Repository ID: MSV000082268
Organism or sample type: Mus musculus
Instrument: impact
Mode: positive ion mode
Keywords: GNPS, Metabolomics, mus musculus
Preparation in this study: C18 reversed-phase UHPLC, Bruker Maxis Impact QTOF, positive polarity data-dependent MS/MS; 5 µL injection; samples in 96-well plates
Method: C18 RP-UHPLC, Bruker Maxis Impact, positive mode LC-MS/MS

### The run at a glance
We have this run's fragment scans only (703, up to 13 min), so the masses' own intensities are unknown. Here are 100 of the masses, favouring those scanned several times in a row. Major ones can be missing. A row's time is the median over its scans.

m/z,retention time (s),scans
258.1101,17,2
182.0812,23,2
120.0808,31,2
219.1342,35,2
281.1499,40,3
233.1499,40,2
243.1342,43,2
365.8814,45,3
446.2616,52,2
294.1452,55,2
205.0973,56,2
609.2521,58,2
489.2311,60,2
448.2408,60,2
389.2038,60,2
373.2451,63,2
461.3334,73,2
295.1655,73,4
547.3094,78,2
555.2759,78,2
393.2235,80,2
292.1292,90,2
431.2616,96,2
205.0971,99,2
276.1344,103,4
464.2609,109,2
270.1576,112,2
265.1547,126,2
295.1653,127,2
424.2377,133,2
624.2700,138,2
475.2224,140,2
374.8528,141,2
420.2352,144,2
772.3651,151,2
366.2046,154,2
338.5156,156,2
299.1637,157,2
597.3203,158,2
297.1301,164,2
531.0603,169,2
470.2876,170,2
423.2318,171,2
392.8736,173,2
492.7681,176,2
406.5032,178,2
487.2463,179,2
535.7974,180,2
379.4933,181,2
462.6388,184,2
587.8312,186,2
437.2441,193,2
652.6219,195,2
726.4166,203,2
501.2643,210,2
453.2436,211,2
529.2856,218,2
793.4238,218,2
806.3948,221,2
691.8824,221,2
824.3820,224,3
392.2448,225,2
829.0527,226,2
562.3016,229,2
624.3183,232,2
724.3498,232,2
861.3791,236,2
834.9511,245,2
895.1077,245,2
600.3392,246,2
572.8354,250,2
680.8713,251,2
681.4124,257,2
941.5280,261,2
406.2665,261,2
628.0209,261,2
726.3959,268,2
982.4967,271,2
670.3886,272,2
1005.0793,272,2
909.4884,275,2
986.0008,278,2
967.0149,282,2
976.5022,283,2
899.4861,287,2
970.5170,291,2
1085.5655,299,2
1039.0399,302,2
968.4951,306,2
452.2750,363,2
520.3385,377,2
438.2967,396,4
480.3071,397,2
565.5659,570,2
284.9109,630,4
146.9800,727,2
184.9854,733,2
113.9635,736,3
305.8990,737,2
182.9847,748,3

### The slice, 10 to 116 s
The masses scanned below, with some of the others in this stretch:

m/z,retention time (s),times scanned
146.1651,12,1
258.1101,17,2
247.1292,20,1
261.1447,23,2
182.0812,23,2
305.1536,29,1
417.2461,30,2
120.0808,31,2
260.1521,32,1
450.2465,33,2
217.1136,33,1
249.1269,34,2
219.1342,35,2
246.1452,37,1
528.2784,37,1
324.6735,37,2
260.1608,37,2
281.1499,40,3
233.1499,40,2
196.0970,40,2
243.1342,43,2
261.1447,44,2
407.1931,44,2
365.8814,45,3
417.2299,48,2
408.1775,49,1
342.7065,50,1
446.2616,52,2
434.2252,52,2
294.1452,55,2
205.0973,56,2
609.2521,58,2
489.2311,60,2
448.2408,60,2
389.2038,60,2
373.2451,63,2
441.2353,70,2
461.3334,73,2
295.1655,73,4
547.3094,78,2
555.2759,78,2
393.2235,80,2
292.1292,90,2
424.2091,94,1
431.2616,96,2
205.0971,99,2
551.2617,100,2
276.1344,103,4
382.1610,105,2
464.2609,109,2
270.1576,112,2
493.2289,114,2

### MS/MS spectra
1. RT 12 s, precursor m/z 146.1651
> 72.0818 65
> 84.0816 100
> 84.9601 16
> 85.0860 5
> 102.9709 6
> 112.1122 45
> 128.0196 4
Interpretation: Best structure, with high confidence: spermidine, NCCCCNCCCN (C7H19N3, [M+H]+). Much of the strong signal is not assigned to this ion.

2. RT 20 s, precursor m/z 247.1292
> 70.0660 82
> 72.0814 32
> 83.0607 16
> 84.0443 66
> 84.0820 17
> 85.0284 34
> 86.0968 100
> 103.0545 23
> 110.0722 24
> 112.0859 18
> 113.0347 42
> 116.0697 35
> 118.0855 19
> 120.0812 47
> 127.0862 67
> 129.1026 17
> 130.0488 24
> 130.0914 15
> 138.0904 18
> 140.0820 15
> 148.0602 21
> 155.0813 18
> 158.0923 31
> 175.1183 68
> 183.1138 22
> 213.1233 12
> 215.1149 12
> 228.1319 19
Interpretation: Ion C10H19N2O5+, likely [M+H]+ of C10H18N2O5; structure open. Estimated probability 0.86. Likely class: Carboxylic acids and derivatives. A better scan would help confirm this.
Peak assignments:
70.0660 = C4H8N+ (C6H11NO5 lost)
72.0814 = C4H10N+ (C6H9NO5 lost)
83.0607 = C4H7N2+ (C6H12O5 lost)
84.0443 = C4H6NO+ (C6H13NO4 lost)
84.0820 = C5H10N+ (C5H9NO5 lost)
85.0284 = C4H5O2+ (C6H14N2O3 lost)
86.0968 = C5H12N+ (C5H7NO5 lost)
103.0545 = C8H7+
113.0347 = C4H5N2O2+ (C6H14O3 lost)
116.0697 = C5H10NO2+ (C5H9NO3 lost)
118.0855 = C5H12NO2+ (C5H7NO3 lost)
127.0862 = C6H11N2O+ (C4H8O4 lost)
130.0488 = C5H8NO3+ (C5H11NO2 lost)
138.0904 = C8H12NO+ (C2H7NO4 lost)
148.0602 = C5H10NO4+ (C5H9NO lost)
155.0813 = C7H11N2O2+ (C3H8O3 lost)
183.1138 = C9H15N2O2+ (CH2O2 + H2O lost)
Possible structures for C10H18N2O5 [M+H]+ (probability):
gamma-glutamylvaline, CC(C)C(NC(=O)CCC(N)C(=O)O)C(=O)O 36%
2-amino-5-[[(1S)-1-carboxybutyl]amino]-5-oxopentanoic acid, CCCC(NC(=O)CCC(N)C(=O)O)C(=O)O 4%
other 60%

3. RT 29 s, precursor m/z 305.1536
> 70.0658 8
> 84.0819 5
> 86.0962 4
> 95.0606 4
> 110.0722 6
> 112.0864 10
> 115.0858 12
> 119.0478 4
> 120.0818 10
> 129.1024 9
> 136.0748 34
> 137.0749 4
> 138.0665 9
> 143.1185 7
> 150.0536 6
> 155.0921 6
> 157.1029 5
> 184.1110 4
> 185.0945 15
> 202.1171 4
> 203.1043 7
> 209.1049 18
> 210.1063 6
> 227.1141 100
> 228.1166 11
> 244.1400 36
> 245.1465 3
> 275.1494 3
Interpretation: By mass alone: 115.0858 C5H11N2O+, 84.0819 C5H10N+, 70.0658 C4H8N+. Formula candidates: C10H21N6O5+ 0.10. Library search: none.

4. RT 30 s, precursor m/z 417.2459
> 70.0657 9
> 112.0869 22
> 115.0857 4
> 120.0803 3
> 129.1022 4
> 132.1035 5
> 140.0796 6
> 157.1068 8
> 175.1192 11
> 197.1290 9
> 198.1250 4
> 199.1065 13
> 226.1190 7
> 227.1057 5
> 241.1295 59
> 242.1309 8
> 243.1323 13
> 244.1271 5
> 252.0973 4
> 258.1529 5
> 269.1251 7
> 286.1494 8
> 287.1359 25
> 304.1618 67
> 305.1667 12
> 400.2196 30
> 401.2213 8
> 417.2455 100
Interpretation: [M+H]+ of C17H32N6O6; a weak lead is Arg-Glu-Ile, CCC(C)C(NC(=O)C(CCC(=O)O)NC(=O)C(N)CCCN=C(N)N)C(=O)O or something close to it. Estimated probability 0.51. Likely class: Polypeptides.
Peak assignments:
70.0657 = C4H8N+
112.0869 = C5H10N3+
115.0857 = C5H11N2O+
132.1035 = C6H14NO2+
157.1068 = C6H13N4O+
175.1192 = C6H15N4O2+
197.1290 = C10H17N2O2+
199.1065 = C9H15N2O3+
226.1190 = C10H16N3O3+ (C7H17N3O3 lost)
241.1295 = C10H17N4O3+ (C7H16N2O3 lost)
258.1529 = C10H20N5O3+ (C7H13NO3 lost)
286.1494 = C11H20N5O4+ (C6H13NO2 lost)
400.2196 = C17H30N5O6+ (NH3 lost)
417.2455 = C17H33N6O6+ (precursor)
Possible structures for C17H32N6O6 [M+H]+ (probability):
Arg-Glu-Ile, CCC(C)C(NC(=O)C(CCC(=O)O)NC(=O)C(N)CCCN=C(N)N)C(=O)O 16%
Arg-Glu-Leu, CC(C)CC(NC(=O)C(CCC(=O)O)NC(=O)C(N)CCCN=C(N)N)C(=O)O 10%
other 74%

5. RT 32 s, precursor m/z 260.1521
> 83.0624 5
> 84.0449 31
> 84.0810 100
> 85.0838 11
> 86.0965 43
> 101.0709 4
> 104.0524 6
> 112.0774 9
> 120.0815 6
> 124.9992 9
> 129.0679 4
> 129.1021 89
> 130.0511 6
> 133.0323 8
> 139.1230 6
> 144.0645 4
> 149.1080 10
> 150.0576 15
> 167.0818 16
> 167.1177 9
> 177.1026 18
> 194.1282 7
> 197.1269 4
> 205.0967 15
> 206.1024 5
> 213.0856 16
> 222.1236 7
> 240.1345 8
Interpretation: By mass alone: 86.0965 C5H12N+, 84.0810 C5H10N+, 84.0449 C4H6NO+. No confident formula. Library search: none.

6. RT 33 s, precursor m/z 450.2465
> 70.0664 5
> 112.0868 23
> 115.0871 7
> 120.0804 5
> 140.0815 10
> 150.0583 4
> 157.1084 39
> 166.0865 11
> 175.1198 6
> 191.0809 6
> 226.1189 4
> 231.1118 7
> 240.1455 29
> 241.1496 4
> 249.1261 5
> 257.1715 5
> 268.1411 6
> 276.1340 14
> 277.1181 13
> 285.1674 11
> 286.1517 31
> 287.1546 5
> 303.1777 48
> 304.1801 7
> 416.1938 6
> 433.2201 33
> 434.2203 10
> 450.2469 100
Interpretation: [M+H]+ of C20H31N7O5; probably Arg-Gln-Phe, NC(=O)CCC(NC(=O)C(N)CCCN=C(N)N)C(=O)NC(Cc1ccccc1)C(=O)O or a near isomer. Estimated probability 0.75. Likely class: Polypeptides.
Peak assignments:
70.0664 = C4H8N+
112.0868 = C5H10N3+
115.0871 = C5H11N2O+
140.0815 = C6H10N3O+
157.1084 = C6H13N4O+
166.0865 = C9H12NO2+
175.1198 = C6H15N4O2+
191.0809 = C10H11N2O2+
226.1189 = C10H16N3O3+
231.1118 = C13H15N2O2+
240.1455 = C10H18N5O2+
276.1340 = C14H18N3O3+ (C6H14N4O2 lost)
277.1181 = C14H17N2O4+ (C6H15N5O lost)
433.2201 = C20H29N6O5+ (NH3 lost)
450.2469 = C20H32N7O5+ (precursor)

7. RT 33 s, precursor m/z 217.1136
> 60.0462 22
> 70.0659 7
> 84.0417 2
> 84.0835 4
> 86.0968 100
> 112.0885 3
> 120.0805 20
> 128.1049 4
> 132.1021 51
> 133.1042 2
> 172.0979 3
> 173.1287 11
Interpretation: By mass alone: 86.0968 C5H12N+, 70.0659 C4H8N+. No confident formula. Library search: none.

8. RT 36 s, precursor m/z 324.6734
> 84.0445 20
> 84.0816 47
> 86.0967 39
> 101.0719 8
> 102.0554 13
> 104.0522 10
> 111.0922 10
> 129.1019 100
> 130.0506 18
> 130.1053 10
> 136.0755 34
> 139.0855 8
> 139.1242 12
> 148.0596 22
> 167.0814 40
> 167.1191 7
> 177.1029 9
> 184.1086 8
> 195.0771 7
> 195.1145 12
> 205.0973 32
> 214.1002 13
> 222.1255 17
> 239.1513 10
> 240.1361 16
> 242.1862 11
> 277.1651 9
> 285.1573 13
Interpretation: By mass alone: 111.0922 C6H11N2+, 102.0554 C4H8NO2+, 101.0719 C4H9N2O+, 86.0967 C5H12N+, 84.0816 C5H10N+. No confident formula. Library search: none.

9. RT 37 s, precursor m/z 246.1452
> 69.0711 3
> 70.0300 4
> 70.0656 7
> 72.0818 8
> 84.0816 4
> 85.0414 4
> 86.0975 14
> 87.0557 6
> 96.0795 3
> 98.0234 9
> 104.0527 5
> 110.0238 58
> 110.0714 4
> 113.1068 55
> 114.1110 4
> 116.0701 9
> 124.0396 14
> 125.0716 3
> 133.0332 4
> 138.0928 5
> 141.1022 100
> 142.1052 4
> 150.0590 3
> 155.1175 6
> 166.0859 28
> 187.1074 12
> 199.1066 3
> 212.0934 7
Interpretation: [M+H]+ of C10H19N3O4; a weak lead is Asn-Leu, CC(C)CC(NC(=O)C(N)CC(N)=O)C(=O)O or something close to it. Estimated probability 0.64.
Peak assignments:
70.0300 = C3H4NO+ (C7H16N2O3 lost)
70.0656 = C4H8N+ (C6H12N2O4 lost)
72.0818 = C4H10N+ (C6H10N2O4 lost)
86.0975 = C5H12N+ (C5H8N2O4 lost)
87.0557 = C3H7N2O+ (C7H13NO3 lost)
98.0234 = C4H4NO2+ (C6H16N2O2 lost)
110.0238 = C5H4NO2+
113.1068 = C6H13N2+ (C4H7NO4 lost)
116.0701 = C5H10NO2+ (C5H10N2O2 lost)
124.0396 = C6H6NO2+
138.0928 = C8H12NO+ (C2H8N2O3 lost)
141.1022 = C7H13N2O+ (C3H7NO3 lost)
155.1175 = C8H15N2O+ (C2H5NO3 lost)
166.0859 = C9H12NO2+
187.1074 = C8H15N2O3+ (C2H5NO lost)

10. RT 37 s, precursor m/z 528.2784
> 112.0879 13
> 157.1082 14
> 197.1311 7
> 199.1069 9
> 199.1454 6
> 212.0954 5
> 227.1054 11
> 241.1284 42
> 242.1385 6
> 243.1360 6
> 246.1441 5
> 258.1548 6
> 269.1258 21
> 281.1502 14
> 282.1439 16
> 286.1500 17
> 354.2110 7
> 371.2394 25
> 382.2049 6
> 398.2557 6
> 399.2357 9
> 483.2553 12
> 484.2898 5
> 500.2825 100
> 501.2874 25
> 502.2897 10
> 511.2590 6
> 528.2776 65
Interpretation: Precursor loses CO to 500.2825, CH3NO to 483.2553. Formula candidates: C26H42NO10+ 0.27. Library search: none.

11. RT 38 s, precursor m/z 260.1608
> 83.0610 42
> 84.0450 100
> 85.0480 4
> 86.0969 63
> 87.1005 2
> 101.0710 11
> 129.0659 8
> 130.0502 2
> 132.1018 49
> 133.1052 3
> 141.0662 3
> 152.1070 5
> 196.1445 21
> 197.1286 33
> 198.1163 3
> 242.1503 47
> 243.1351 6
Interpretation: [M+H]+ of C11H21N3O4; a weak lead is Gln-Leu, CC(C)CC(NC(=O)C(N)CCC(N)=O)C(=O)O or something close to it. Estimated probability 0.55. Likely class: Carboxylic acids and derivatives.
Peak assignments:
83.0610 = C4H7N2+ (C7H15NO4 lost)
84.0450 = C4H6NO+ (C7H16N2O3 lost)
86.0969 = C5H12N+ (C6H10N2O4 lost)
101.0710 = C4H9N2O+ (C7H13NO3 lost)
129.0659 = C5H9N2O2+ (C6H13NO2 lost)
132.1018 = C6H14NO2+ (C5H8N2O2 lost)
152.1070 = C9H14NO+ (C2H8N2O3 lost)
196.1445 = C10H18N3O+ (CH2O2 + H2O lost)
197.1286 = C10H17N2O2+ (CH5NO2 lost)
242.1503 = C11H20N3O3+ (H2O lost)
243.1351 = C11H19N2O4+ (NH3 lost)

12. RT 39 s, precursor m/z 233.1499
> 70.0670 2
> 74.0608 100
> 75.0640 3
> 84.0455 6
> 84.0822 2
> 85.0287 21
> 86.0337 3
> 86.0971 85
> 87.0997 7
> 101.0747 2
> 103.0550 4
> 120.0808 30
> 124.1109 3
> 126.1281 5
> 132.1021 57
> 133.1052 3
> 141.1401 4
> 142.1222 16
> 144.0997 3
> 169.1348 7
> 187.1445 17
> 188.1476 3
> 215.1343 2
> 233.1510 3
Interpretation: [M+H]+ of C10H20N2O4; a weak lead is Threonylleucine, CC(C)CC(NC(=O)C(N)C(C)O)C(=O)O or something close to it. Estimated probability 0.51. Likely class: Carboxylic acids and derivatives.
Peak assignments:
74.0608 = C3H8NO+ (C7H13NO3 lost)
84.0455 = C4H6NO+ (C6H15NO3 lost)
85.0287 = C4H5O2+ (C6H16N2O2 lost)
86.0971 = C5H12N+ (C5H9NO4 lost)
126.1281 = C8H16N+ (C2H5NO4 lost)
132.1021 = C6H14NO2+ (C4H7NO2 lost)
141.1401 = C8H17N2+ (C2H4O4 lost)
142.1222 = C8H16NO+ (C2H5NO3 lost)
169.1348 = C9H17N2O+ (CH2O2 + H2O lost)
187.1445 = C9H19N2O2+ (CH2O2 lost)
233.1510 = C10H21N2O4+ (precursor)

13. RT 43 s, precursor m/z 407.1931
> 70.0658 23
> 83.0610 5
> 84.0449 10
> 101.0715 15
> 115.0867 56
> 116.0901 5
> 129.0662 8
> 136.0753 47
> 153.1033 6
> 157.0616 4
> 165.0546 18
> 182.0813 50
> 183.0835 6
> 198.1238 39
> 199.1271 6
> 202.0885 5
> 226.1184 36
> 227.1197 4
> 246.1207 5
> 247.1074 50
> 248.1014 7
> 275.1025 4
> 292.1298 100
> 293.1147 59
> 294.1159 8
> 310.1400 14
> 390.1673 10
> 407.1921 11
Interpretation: [M+H]+ of C19H26N4O6; probably Pro-Gln-Tyr, NC(=O)CCC(NC(=O)C1CCCN1)C(=O)NC(Cc1ccc(O)cc1)C(=O)O or a near isomer. Estimated probability 0.79. Likely class: Polypeptides.
Peak assignments:
70.0658 = C4H8N+
83.0610 = C4H7N2+
84.0449 = C4H6NO+
101.0715 = C4H9N2O+
115.0867 = C5H11N2O+
129.0662 = C5H9N2O2+
136.0753 = C8H10NO+
153.1033 = C8H13N2O+
157.0616 = C6H9N2O3+
165.0546 = C9H9O3+
182.0813 = C9H12NO3+
198.1238 = C9H16N3O2+
226.1184 = C10H16N3O3+ (C9H11NO3 lost)
247.1074 = C13H15N2O3+ (C6H12N2O3 lost)
248.1014 = C12H14N3O3+ (C7H13NO3 lost)
292.1298 = C14H18N3O4+ (C5H9NO2 lost)
293.1147 = C14H17N2O5+ (C5H10N2O lost)
310.1400 = C14H20N3O5+ (C5H7NO lost)
390.1673 = C19H24N3O6+ (NH3 lost)
407.1921 = C19H27N4O6+ (precursor)

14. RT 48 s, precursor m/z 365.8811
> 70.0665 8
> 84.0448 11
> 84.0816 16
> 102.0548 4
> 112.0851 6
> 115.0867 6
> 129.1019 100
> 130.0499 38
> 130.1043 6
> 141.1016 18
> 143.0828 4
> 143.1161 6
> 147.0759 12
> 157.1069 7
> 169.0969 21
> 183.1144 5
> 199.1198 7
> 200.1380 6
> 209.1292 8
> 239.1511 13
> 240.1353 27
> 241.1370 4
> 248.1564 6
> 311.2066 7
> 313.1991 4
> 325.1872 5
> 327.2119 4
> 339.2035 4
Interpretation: By mass alone: 115.0867 C5H11N2O+, 84.0816 C5H10N+, 84.0448 C4H6NO+, 70.0665 C4H8N+. No confident formula. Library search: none.

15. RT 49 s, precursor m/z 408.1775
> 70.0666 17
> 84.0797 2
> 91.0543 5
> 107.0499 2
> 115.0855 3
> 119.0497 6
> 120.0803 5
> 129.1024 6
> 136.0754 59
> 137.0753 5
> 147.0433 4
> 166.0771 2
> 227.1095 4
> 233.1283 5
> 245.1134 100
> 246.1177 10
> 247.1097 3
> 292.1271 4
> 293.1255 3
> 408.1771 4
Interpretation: [M+H]+ of C19H25N3O7; probably Tyr-Pro-Glu, NC(Cc1ccc(O)cc1)C(=O)N1CCCC1C(=O)NC(CCC(=O)O)C(=O)O or a near isomer. Estimated probability 0.74. Likely class: Polypeptides.
Peak assignments:
70.0666 = C4H8N+
91.0543 = C7H7+
119.0497 = C8H7O+
136.0754 = C8H10NO+
233.1283 = C13H17N2O2+ (C6H9NO5 lost)
245.1134 = C10H17N2O5+ (C9H9NO2 lost)
408.1771 = C19H26N3O7+ (precursor)

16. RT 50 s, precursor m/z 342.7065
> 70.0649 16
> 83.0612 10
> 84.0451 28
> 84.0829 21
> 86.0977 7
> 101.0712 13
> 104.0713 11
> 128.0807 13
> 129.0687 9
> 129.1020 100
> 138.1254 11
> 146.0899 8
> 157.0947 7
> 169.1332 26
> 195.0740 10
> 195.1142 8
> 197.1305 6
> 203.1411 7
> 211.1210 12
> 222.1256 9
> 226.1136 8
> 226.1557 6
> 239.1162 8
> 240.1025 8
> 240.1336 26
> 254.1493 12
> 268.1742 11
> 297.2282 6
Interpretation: By mass alone: 104.0713 C4H10NO2+, 101.0712 C4H9N2O+, 86.0977 C5H12N+, 84.0451 C4H6NO+, 83.0612 C4H7N2+, 70.0649 C4H8N+. No confident formula. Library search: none.

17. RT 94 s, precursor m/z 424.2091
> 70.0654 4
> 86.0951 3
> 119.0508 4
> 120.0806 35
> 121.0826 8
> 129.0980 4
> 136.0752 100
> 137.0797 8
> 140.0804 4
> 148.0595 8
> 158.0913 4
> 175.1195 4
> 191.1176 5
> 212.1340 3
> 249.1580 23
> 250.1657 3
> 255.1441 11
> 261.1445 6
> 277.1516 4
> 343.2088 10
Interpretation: Ion C20H30N3O7+, likely [M+H]+ of C20H29N3O7; structure open. Estimated probability 0.95.
Peak assignments:
70.0654 = C4H8N+
119.0508 = C8H7O+
136.0752 = C8H10NO+
140.0804 = C6H10N3O+
148.0595 = C5H10NO4+
191.1176 = C11H15N2O+
249.1580 = C14H21N2O2+ (C6H9NO5 lost)
255.1441 = C10H23O7+ (C10H7N3 lost)
261.1445 = C11H21N2O5+ (C9H9NO2 lost)
Possible structures for C20H29N3O7 [M+H]+ (probability):
Tyr-Leu-Glu, CC(C)CC(NC(=O)C(N)Cc1ccc(O)cc1)C(=O)NC(CCC(=O)O)C(=O)O 49%
Tyr-Ile-Glu, CCC(C)C(NC(=O)C(N)Cc1ccc(O)cc1)C(=O)NC(CCC(=O)O)C(=O)O 5%
other 46%

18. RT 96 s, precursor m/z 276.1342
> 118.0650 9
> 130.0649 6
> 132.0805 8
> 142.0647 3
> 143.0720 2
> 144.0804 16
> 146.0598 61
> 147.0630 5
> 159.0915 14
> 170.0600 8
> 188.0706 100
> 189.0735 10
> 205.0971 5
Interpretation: [M+H]+ of C14H17N3O3; probably Alanyl-tryptophan, CC(N)C(=O)NC(Cc1c[nH]c2ccccc12)C(=O)O or a near isomer. Estimated probability 0.71. Likely class: Carboxylic acids and derivatives.
Peak assignments:
118.0650 = C8H8N+ (C6H10N2O3 lost)
130.0649 = C9H8N+ (C5H10N2O3 lost)
132.0805 = C9H10N+ (C5H8N2O3 lost)
144.0804 = C10H10N+ (C4H8N2O3 lost)
146.0598 = C9H8NO+ (C5H10N2O2 lost)
159.0915 = C10H11N2+ (C4H7NO3 lost)
170.0600 = C11H8NO+ (C3H10N2O2 lost)
188.0706 = C11H10NO2+ (C3H8N2O lost)
205.0971 = C11H13N2O2+ (C3H5NO lost)

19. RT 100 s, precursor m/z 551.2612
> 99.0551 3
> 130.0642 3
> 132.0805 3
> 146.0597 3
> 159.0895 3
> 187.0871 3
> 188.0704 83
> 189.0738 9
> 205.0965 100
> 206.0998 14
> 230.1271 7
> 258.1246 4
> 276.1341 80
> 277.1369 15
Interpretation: Comes out with scan 18, and together they fit one molecule, C14H17N3O3, as [M+H]+ there and [2M+H]+ here. So this ion is probably C28H35N6O6+.
Peak assignments:
188.0704 = C11H10NO2+
205.0965 = C11H13N2O2+
230.1271 = C13H16N3O+
276.1341 = C14H18N3O3+

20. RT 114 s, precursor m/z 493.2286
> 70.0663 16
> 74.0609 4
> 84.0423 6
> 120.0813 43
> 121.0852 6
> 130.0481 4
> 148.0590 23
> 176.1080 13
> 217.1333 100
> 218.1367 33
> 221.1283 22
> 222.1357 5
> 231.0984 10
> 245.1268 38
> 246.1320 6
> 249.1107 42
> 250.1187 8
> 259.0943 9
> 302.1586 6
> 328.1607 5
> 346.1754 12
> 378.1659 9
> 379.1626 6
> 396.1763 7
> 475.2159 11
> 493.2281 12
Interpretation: Ion C23H33N4O8+, likely [M+H]+ of C23H32N4O8; structure open. Estimated probability 1.00. Likely class: Polypeptides.
Peak assignments:
70.0663 = C4H8N+
176.1080 = C11H14NO+
217.1333 = C13H17N2O+
221.1283 = C12H17N2O2+
231.0984 = C9H15N2O5+
250.1187 = C12H16N3O3+
346.1754 = C18H24N3O4+ (C5H9NO4 lost)
378.1659 = C18H24N3O6+ (C5H9NO2 lost)
396.1763 = C18H26N3O7+ (C5H7NO lost)
475.2159 = C23H31N4O7+ (H2O lost)
493.2281 = C23H33N4O8+ (precursor)
Possible structures for C23H32N4O8 [M+H]+ (probability):
CC(O)C(NC(=O)C(Cc1ccccc1)NC(=O)C1CCCN1)C(=O)NC(CCC(=O)O)C(=O)O (in silico) 20%
other 80%

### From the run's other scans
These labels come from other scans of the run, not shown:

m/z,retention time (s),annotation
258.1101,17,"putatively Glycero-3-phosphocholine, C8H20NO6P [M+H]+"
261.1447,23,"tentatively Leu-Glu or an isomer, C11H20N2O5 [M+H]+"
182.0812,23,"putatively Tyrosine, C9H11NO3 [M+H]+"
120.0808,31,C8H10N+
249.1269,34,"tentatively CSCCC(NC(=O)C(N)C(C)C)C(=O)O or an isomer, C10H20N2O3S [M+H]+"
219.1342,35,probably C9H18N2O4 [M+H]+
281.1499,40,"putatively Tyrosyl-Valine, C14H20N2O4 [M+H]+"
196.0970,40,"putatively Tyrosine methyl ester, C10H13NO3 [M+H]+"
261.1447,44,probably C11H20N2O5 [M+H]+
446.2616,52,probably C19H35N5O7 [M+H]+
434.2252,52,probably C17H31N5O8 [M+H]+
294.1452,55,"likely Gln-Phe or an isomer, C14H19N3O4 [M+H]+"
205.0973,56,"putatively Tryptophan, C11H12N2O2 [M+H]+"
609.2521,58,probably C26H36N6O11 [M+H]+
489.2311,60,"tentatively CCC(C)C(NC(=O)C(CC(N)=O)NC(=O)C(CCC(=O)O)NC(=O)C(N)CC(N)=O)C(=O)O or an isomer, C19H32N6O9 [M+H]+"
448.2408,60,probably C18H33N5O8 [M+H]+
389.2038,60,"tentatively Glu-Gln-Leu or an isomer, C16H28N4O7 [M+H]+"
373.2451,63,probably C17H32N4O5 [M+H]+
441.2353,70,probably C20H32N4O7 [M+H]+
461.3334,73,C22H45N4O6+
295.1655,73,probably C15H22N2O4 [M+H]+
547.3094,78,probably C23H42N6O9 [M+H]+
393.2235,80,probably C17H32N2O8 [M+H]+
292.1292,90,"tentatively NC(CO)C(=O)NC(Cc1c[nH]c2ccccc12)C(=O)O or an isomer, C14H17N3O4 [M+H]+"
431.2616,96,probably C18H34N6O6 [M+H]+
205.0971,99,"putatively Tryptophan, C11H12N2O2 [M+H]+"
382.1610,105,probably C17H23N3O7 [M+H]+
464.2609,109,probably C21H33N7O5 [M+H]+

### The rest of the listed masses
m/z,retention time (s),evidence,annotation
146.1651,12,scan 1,"likely spermidine, C7H19N3 [M+H]+ (the spectrum may be mixed)"
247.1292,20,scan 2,probably C10H18N2O5 [M+H]+
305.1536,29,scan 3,no label
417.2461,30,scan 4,"tentatively Arg-Glu-Ile or an isomer, C17H32N6O6 [M+H]+"
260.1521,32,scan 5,no label
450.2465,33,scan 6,"likely Arg-Gln-Phe or an isomer, C20H31N7O5 [M+H]+"
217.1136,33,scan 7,no label
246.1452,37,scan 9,"tentatively Asn-Leu or an isomer, C10H19N3O4 [M+H]+"
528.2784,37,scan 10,no label
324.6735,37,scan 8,no label
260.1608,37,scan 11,"tentatively Gln-Leu or an isomer, C11H21N3O4 [M+H]+"
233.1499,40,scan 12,"tentatively Threonylleucine or an isomer, C10H20N2O4 [M+H]+"
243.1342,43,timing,probably [M+H-H2O]+ of the molecule that gives 261.1447 (C11H20N2O5)
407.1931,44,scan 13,"likely Pro-Gln-Tyr or an isomer, C19H26N4O6 [M+H]+"
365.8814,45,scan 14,no label
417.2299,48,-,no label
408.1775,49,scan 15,"likely Tyr-Pro-Glu or an isomer, C19H25N3O7 [M+H]+"
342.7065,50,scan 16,no label
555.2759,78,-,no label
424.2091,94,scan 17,probably C20H29N3O7 [M+H]+
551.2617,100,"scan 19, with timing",probably [2M+H]+ of the molecule that gives 276.1344 (likely Alanyl-tryptophan or an isomer)
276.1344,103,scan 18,"likely Alanyl-tryptophan or an isomer, C14H17N3O3 [M+H]+"
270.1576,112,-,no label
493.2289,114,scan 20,probably C23H32N4O8 [M+H]+

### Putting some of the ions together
- At 44 s, 2 masses probably come from one molecule, C11H20N2O5: 261.1447 [M+H]+ and 243.1342 [M+H-H2O]+.
- At 103 s, 2 masses probably come from one molecule, likely Alanyl-tryptophan or an isomer (C14H17N3O3): 276.1344 [M+H]+ and 551.2617 [2M+H]+.